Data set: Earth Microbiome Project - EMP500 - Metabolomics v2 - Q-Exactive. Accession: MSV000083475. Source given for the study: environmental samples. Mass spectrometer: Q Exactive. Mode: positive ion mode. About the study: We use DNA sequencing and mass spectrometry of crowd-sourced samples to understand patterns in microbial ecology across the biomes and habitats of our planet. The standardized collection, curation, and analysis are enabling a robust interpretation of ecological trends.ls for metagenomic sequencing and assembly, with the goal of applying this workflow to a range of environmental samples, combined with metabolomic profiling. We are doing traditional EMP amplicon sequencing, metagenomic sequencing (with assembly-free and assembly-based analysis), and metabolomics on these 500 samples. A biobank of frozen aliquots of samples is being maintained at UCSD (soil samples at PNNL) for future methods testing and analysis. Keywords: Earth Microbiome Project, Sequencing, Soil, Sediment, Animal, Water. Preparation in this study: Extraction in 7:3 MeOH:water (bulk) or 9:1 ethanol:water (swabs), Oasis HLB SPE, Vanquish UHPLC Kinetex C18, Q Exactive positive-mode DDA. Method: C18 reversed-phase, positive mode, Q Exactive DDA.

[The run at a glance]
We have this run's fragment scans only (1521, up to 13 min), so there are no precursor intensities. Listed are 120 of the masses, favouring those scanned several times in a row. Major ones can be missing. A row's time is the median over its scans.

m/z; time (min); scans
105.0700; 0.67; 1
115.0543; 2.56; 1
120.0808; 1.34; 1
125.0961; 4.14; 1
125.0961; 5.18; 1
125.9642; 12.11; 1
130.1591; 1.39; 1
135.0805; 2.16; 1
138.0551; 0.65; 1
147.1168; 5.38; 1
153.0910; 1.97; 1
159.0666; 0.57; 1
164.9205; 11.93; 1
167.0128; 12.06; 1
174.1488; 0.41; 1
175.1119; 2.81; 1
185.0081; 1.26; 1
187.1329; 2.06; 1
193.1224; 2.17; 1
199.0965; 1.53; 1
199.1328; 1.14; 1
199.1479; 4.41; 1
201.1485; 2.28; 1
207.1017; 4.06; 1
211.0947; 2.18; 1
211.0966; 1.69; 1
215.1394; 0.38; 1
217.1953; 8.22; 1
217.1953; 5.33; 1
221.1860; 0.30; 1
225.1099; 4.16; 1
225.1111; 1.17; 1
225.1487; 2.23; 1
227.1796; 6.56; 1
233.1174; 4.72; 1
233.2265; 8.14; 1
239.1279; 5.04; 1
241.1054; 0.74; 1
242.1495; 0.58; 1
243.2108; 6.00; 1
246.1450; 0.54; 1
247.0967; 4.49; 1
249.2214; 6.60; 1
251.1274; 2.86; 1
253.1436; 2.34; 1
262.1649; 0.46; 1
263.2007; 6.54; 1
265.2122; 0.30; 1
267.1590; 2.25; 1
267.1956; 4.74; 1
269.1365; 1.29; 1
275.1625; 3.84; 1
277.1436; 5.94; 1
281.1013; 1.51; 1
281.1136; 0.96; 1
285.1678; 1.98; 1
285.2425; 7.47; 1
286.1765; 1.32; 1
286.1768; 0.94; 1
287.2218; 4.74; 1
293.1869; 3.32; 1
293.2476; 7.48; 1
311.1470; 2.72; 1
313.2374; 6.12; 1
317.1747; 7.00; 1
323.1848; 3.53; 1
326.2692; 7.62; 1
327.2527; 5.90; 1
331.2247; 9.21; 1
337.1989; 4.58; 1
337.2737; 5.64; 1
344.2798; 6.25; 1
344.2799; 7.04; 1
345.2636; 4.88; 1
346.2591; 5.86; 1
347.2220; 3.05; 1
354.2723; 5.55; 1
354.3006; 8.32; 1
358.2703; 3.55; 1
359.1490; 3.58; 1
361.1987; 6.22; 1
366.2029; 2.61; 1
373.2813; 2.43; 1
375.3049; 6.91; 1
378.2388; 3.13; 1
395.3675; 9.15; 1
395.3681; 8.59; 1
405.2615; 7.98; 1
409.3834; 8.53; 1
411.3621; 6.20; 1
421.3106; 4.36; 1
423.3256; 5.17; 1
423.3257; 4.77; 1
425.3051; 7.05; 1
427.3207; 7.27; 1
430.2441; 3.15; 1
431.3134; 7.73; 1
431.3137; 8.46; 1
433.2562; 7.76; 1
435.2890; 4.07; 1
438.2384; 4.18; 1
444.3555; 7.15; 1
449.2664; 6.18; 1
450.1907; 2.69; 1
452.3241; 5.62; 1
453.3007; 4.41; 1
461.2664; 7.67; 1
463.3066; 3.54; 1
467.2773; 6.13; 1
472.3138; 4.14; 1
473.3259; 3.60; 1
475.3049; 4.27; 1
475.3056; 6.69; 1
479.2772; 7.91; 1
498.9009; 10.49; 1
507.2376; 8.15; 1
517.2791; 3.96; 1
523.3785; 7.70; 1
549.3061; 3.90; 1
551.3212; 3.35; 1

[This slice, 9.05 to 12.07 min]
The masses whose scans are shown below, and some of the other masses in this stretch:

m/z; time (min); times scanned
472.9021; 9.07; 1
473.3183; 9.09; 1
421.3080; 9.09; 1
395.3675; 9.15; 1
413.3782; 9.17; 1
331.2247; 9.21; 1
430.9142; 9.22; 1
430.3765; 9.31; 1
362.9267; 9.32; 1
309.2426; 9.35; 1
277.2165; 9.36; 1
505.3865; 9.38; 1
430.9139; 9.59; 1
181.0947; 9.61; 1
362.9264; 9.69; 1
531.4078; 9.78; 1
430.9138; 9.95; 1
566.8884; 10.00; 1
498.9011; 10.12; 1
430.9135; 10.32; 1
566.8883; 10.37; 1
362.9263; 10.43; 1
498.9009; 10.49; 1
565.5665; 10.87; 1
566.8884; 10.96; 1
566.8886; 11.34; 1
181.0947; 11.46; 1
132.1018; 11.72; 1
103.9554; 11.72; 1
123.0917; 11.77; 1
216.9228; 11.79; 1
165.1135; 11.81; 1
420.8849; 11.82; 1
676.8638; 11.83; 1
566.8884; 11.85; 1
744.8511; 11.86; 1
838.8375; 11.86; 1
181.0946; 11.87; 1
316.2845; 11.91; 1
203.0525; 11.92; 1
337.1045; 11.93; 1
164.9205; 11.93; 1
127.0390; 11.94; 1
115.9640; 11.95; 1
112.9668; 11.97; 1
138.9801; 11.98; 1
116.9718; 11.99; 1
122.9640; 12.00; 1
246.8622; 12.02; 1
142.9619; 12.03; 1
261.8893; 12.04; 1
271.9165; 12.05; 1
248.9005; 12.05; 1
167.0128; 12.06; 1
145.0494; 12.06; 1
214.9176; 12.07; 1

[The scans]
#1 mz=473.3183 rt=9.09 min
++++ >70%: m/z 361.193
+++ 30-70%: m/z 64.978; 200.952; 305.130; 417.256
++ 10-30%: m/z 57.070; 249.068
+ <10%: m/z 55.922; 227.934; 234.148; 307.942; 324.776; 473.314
C29H46O3P+; most likely C29H45O3P as [M+H]+. No structure assigned. Confidence 0.88. Class: Benzene and substituted derivatives.
Possible structures for C29H45O3P [M+H]+ (probability): CC(C)(C)c1ccc(OP(C)(=O)Oc2ccc(C(C)(C)C)cc2C(C)(C)C)c(C(C)(C)C)c1 (25%) | bis(2,4-ditert-butylphenyl) methyl phosphite, COP(Oc1ccc(C(C)(C)C)cc1C(C)(C)C)Oc1ccc(C(C)(C)C)cc1C(C)(C)C (14%) | Cc1cc(C(C)(C)C)c(OP(O)Oc2ccc(C(C)(C)C)cc2C(C)(C)C)c(C(C)(C)C)c1 (11%) | something else (50%)
Peaks: m/z 57.070 C4H9+ | m/z 249.068 C13H14O3P+ | m/z 305.130 C17H22O3P+ | m/z 361.193 C21H30O3P+ | m/z 417.256 C25H38O3P+ | m/z 473.314 C29H46O3P+ (precursor)

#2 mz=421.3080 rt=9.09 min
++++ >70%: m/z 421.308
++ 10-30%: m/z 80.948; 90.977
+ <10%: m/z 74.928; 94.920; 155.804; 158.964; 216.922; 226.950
The ion is C27H42NaO2+. Another ion of the same compound would help confirm this.

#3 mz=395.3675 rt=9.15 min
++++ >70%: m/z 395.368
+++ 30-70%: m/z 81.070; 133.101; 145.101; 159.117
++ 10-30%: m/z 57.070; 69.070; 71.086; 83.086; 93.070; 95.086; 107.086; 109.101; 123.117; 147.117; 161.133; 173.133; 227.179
C29H47+; most likely C29H50O2 as [M+H-2H2O]+. No structure assigned. Confidence 0.86. Class: Steroids and steroid derivatives.
Peaks: m/z 57.070 C4H9+ | m/z 69.070 C5H9+ | m/z 71.086 C5H11+ | m/z 81.070 C6H9+ | m/z 83.086 C6H11+ | m/z 93.070 C7H9+ | m/z 95.086 C7H11+ | m/z 107.086 C8H11+ | m/z 109.101 C8H13+ | m/z 123.117 C9H15+ | m/z 227.179 C17H23+ | m/z 395.368 C29H47+ (precursor)

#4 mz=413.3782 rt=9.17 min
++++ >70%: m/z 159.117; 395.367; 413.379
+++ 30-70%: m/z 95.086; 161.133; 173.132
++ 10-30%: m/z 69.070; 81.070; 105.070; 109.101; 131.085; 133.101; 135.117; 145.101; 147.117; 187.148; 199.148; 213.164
Comes out with scan 3, and the two masses fit one molecule, C29H50O2, as [M+H-2H2O]+ there and [M+H-H2O]+ here. That would make the ion C29H49O+.
Peaks: m/z 69.070 C5H9+ | m/z 81.070 C6H9+ | m/z 95.086 C7H11+ | m/z 105.070 C8H9+ | m/z 109.101 C8H13+ | m/z 187.148 C14H19+ | m/z 199.148 C15H19+ | m/z 213.164 C16H21+ | m/z 395.367 C29H47+ | m/z 413.379 C29H49O+ (precursor)

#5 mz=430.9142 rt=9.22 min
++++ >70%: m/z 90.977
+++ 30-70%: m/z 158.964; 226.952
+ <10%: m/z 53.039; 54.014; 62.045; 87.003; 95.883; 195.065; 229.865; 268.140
Likely salt cluster ion. Confidence 0.84.

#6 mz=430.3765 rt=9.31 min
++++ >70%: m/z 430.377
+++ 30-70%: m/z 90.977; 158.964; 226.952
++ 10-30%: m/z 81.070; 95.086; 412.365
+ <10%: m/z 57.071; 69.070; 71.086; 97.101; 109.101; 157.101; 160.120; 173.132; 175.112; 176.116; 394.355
Tentative composition C29H49O2+. What was isolated is the M+1 isotope of that ion.

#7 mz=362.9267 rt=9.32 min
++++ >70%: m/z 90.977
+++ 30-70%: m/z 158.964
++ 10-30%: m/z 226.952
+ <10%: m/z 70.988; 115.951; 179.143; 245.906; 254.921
Likely salt cluster ion. Confidence 0.94.

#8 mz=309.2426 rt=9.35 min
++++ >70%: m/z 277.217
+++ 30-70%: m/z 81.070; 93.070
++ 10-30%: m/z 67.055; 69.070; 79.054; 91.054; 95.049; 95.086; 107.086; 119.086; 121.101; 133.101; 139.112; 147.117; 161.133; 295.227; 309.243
Level 3: related to FA 18:3;O, with +CH2 (+14.0157 Da). Likely C19H32O3, observed as [M+H]+. Suggests one more CH2 (methylated form or homolog). Treat the relationship as a lead only.
Peaks: m/z 67.055 C5H7+ | m/z 69.070 C5H9+ | m/z 79.054 C6H7+ | m/z 81.070 C6H9+ | m/z 91.054 C7H7+ | m/z 93.070 C7H9+ | m/z 95.049 C6H7O+ | m/z 95.086 C7H11+ | m/z 107.086 C8H11+ | m/z 119.086 C9H11+ | m/z 139.112 C9H15O+ | m/z 277.217 C18H29O2+ | m/z 309.243 C19H33O3+ (precursor)

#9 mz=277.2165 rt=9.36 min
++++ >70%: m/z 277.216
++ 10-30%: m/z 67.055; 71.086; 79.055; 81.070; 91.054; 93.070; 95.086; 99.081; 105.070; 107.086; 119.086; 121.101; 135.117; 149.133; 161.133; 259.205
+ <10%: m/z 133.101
The ion is C18H29O2+. Confidence 1.00.
Peaks: m/z 67.055 C5H7+ | m/z 71.086 C5H11+ | m/z 79.055 C6H7+ | m/z 81.070 C6H9+ | m/z 91.054 C7H7+ | m/z 93.070 C7H9+ | m/z 95.086 C7H11+ | m/z 99.081 C6H11O+ | m/z 105.070 C8H9+ | m/z 107.086 C8H11+ | m/z 119.086 C9H11+ | m/z 149.133 C11H17+ | m/z 259.205 C18H27O+ | m/z 277.216 C18H29O2+ (precursor)

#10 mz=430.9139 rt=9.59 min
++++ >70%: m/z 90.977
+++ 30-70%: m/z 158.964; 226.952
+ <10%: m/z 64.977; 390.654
Likely salt cluster ion. Confidence 0.84.

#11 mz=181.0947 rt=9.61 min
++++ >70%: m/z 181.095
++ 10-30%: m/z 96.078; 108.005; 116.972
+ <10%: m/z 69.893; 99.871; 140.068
C7H14N2NaO2+; most likely C7H14N2O2 as [M+Na]+. No structure assigned. Confidence 0.87.
Peaks: m/z 96.078 C4H11NNa+ | m/z 108.005 C3H3NNaO2+ | m/z 140.068 C5H11NNaO2+ | m/z 181.095 C7H14N2NaO2+ (precursor)

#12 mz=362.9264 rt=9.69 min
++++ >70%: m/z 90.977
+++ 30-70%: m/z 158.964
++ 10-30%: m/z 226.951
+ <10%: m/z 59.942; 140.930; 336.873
Likely salt cluster ion. Confidence 0.94.

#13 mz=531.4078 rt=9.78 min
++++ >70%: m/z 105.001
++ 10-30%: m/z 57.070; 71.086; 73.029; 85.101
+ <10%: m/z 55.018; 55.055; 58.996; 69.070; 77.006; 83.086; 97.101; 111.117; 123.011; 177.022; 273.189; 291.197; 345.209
[M+H]+ of C30H58O5S; probably CCCCCCCCCCCCOC(=O)CCSCCC(=O)OCCCCCCC(O)CCCCC or a near isomer. Confidence 0.87.
Peaks: m/z 57.070 C4H9+ | m/z 69.070 C5H9+ | m/z 71.086 C5H11+ | m/z 73.029 C3H5O2+ | m/z 85.101 C6H13+ | m/z 97.101 C7H13+ | m/z 105.001 C3H5O2S+ | m/z 111.117 C8H15+ | m/z 123.011 C3H7O3S+ | m/z 345.209 C18H33O4S+

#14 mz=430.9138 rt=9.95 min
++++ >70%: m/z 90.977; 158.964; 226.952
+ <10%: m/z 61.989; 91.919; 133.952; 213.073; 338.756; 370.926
Likely salt cluster ion. Confidence 0.84.

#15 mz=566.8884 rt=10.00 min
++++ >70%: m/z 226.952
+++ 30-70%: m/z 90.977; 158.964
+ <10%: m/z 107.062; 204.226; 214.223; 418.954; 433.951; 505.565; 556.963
Likely salt cluster ion. Confidence 0.80.

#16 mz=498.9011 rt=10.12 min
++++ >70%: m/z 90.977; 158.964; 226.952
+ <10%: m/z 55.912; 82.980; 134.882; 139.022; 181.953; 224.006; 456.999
Likely salt cluster ion. Confidence 0.96.

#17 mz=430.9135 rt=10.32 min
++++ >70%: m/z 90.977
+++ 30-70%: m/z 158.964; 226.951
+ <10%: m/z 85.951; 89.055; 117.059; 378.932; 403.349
Likely salt cluster ion. Confidence 0.84.

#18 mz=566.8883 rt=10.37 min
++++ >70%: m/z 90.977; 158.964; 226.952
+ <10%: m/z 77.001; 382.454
Likely salt cluster ion. Confidence 0.80.

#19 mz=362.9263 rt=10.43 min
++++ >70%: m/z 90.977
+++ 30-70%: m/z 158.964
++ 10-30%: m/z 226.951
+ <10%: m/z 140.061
Likely salt cluster ion. Confidence 0.94.

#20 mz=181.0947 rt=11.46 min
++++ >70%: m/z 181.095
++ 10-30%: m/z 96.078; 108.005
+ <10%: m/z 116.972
C7H14N2NaO2+; most likely C7H14N2O2 as [M+Na]+. No structure assigned. Confidence 0.97.
Possible structures for C7H14N2O2 [M+Na]+ (probability): N-(diethylcarbamoyl)acetamide, CCN(CC)C(=O)NC(C)=O (28%) | something else (72%)
Peaks: m/z 96.078 C4H11NNa+ | m/z 108.005 C3H3NNaO2+ | m/z 181.095 C7H14N2NaO2+ (precursor)

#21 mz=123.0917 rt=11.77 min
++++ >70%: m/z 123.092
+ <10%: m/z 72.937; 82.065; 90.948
The ion is C7H11N2+. Confidence 1.00.
Peaks: m/z 82.065 C5H8N+ | m/z 123.092 C7H11N2+ (precursor)

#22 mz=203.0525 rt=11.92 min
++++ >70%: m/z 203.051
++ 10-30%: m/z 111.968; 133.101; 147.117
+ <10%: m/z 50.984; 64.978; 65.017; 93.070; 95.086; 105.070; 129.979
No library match. Formula: undetermined. Low-mass fragments fit 105.070 C8H9+.

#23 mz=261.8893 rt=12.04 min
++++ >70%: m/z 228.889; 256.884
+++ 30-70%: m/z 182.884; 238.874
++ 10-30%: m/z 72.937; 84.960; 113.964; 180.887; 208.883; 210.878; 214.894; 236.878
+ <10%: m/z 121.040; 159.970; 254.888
Likely inorganic or metal-containing ion. Confidence 0.80.

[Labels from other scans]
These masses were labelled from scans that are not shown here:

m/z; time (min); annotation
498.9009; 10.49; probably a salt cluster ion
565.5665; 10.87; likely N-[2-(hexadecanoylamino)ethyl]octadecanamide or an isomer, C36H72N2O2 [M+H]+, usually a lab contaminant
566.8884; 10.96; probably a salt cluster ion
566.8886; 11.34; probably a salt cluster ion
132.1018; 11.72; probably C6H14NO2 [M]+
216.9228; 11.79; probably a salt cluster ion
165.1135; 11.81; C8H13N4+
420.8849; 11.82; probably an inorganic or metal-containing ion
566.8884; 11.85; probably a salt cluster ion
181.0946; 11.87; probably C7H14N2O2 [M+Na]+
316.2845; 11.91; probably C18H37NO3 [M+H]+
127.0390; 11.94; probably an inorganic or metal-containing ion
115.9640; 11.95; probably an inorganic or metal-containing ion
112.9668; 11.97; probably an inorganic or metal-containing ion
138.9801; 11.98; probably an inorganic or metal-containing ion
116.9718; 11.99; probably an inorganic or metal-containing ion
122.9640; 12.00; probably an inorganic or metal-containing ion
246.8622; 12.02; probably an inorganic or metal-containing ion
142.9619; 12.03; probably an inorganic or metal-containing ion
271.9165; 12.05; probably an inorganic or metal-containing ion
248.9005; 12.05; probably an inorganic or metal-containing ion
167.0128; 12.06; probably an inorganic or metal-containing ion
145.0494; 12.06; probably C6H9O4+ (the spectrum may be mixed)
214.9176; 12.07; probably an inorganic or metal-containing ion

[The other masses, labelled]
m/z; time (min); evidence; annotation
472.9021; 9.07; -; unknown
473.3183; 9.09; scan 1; probably C29H45O3P [M+H]+
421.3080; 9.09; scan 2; probably C27H42NaO2+
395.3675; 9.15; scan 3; probably C29H50O2 [M+H-2H2O]+
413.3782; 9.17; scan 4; C29H49O+
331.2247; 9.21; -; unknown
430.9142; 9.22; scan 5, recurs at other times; probably a salt cluster ion (perhaps background, or a peak's tail)
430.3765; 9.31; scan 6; perhaps an isotope peak of C29H49O2+
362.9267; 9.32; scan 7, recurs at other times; probably a salt cluster ion (perhaps background, or a peak's tail)
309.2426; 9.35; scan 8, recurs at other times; probably C19H32O3 [M+H]+ (perhaps background, or a peak's tail)
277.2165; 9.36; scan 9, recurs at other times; C18H29O2+ (perhaps background, or a peak's tail)
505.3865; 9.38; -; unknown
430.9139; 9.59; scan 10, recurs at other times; probably a salt cluster ion (perhaps background, or a peak's tail)
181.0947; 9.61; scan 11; probably C7H14N2O2 [M+Na]+
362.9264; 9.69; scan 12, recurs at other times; probably a salt cluster ion (perhaps background, or a peak's tail)
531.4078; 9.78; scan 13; likely CCCCCCCCCCCCOC(=O)CCSCCC(=O)OCCCCCCC(O)CCCCC or an isomer, C30H58O5S [M+H]+, usually a lab contaminant
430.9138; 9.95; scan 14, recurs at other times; probably a salt cluster ion (perhaps background, or a peak's tail)
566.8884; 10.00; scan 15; probably a salt cluster ion
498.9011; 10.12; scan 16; probably a salt cluster ion
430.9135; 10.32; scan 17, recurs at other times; probably a salt cluster ion (perhaps background, or a peak's tail)
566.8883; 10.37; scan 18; probably a salt cluster ion
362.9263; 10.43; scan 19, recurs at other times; probably a salt cluster ion (perhaps background, or a peak's tail)
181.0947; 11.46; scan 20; probably C7H14N2O2 [M+Na]+
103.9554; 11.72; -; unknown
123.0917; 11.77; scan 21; C7H11N2+
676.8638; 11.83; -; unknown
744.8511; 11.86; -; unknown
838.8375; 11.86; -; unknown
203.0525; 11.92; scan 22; unknown
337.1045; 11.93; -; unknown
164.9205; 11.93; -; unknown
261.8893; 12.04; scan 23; probably an inorganic or metal-containing ion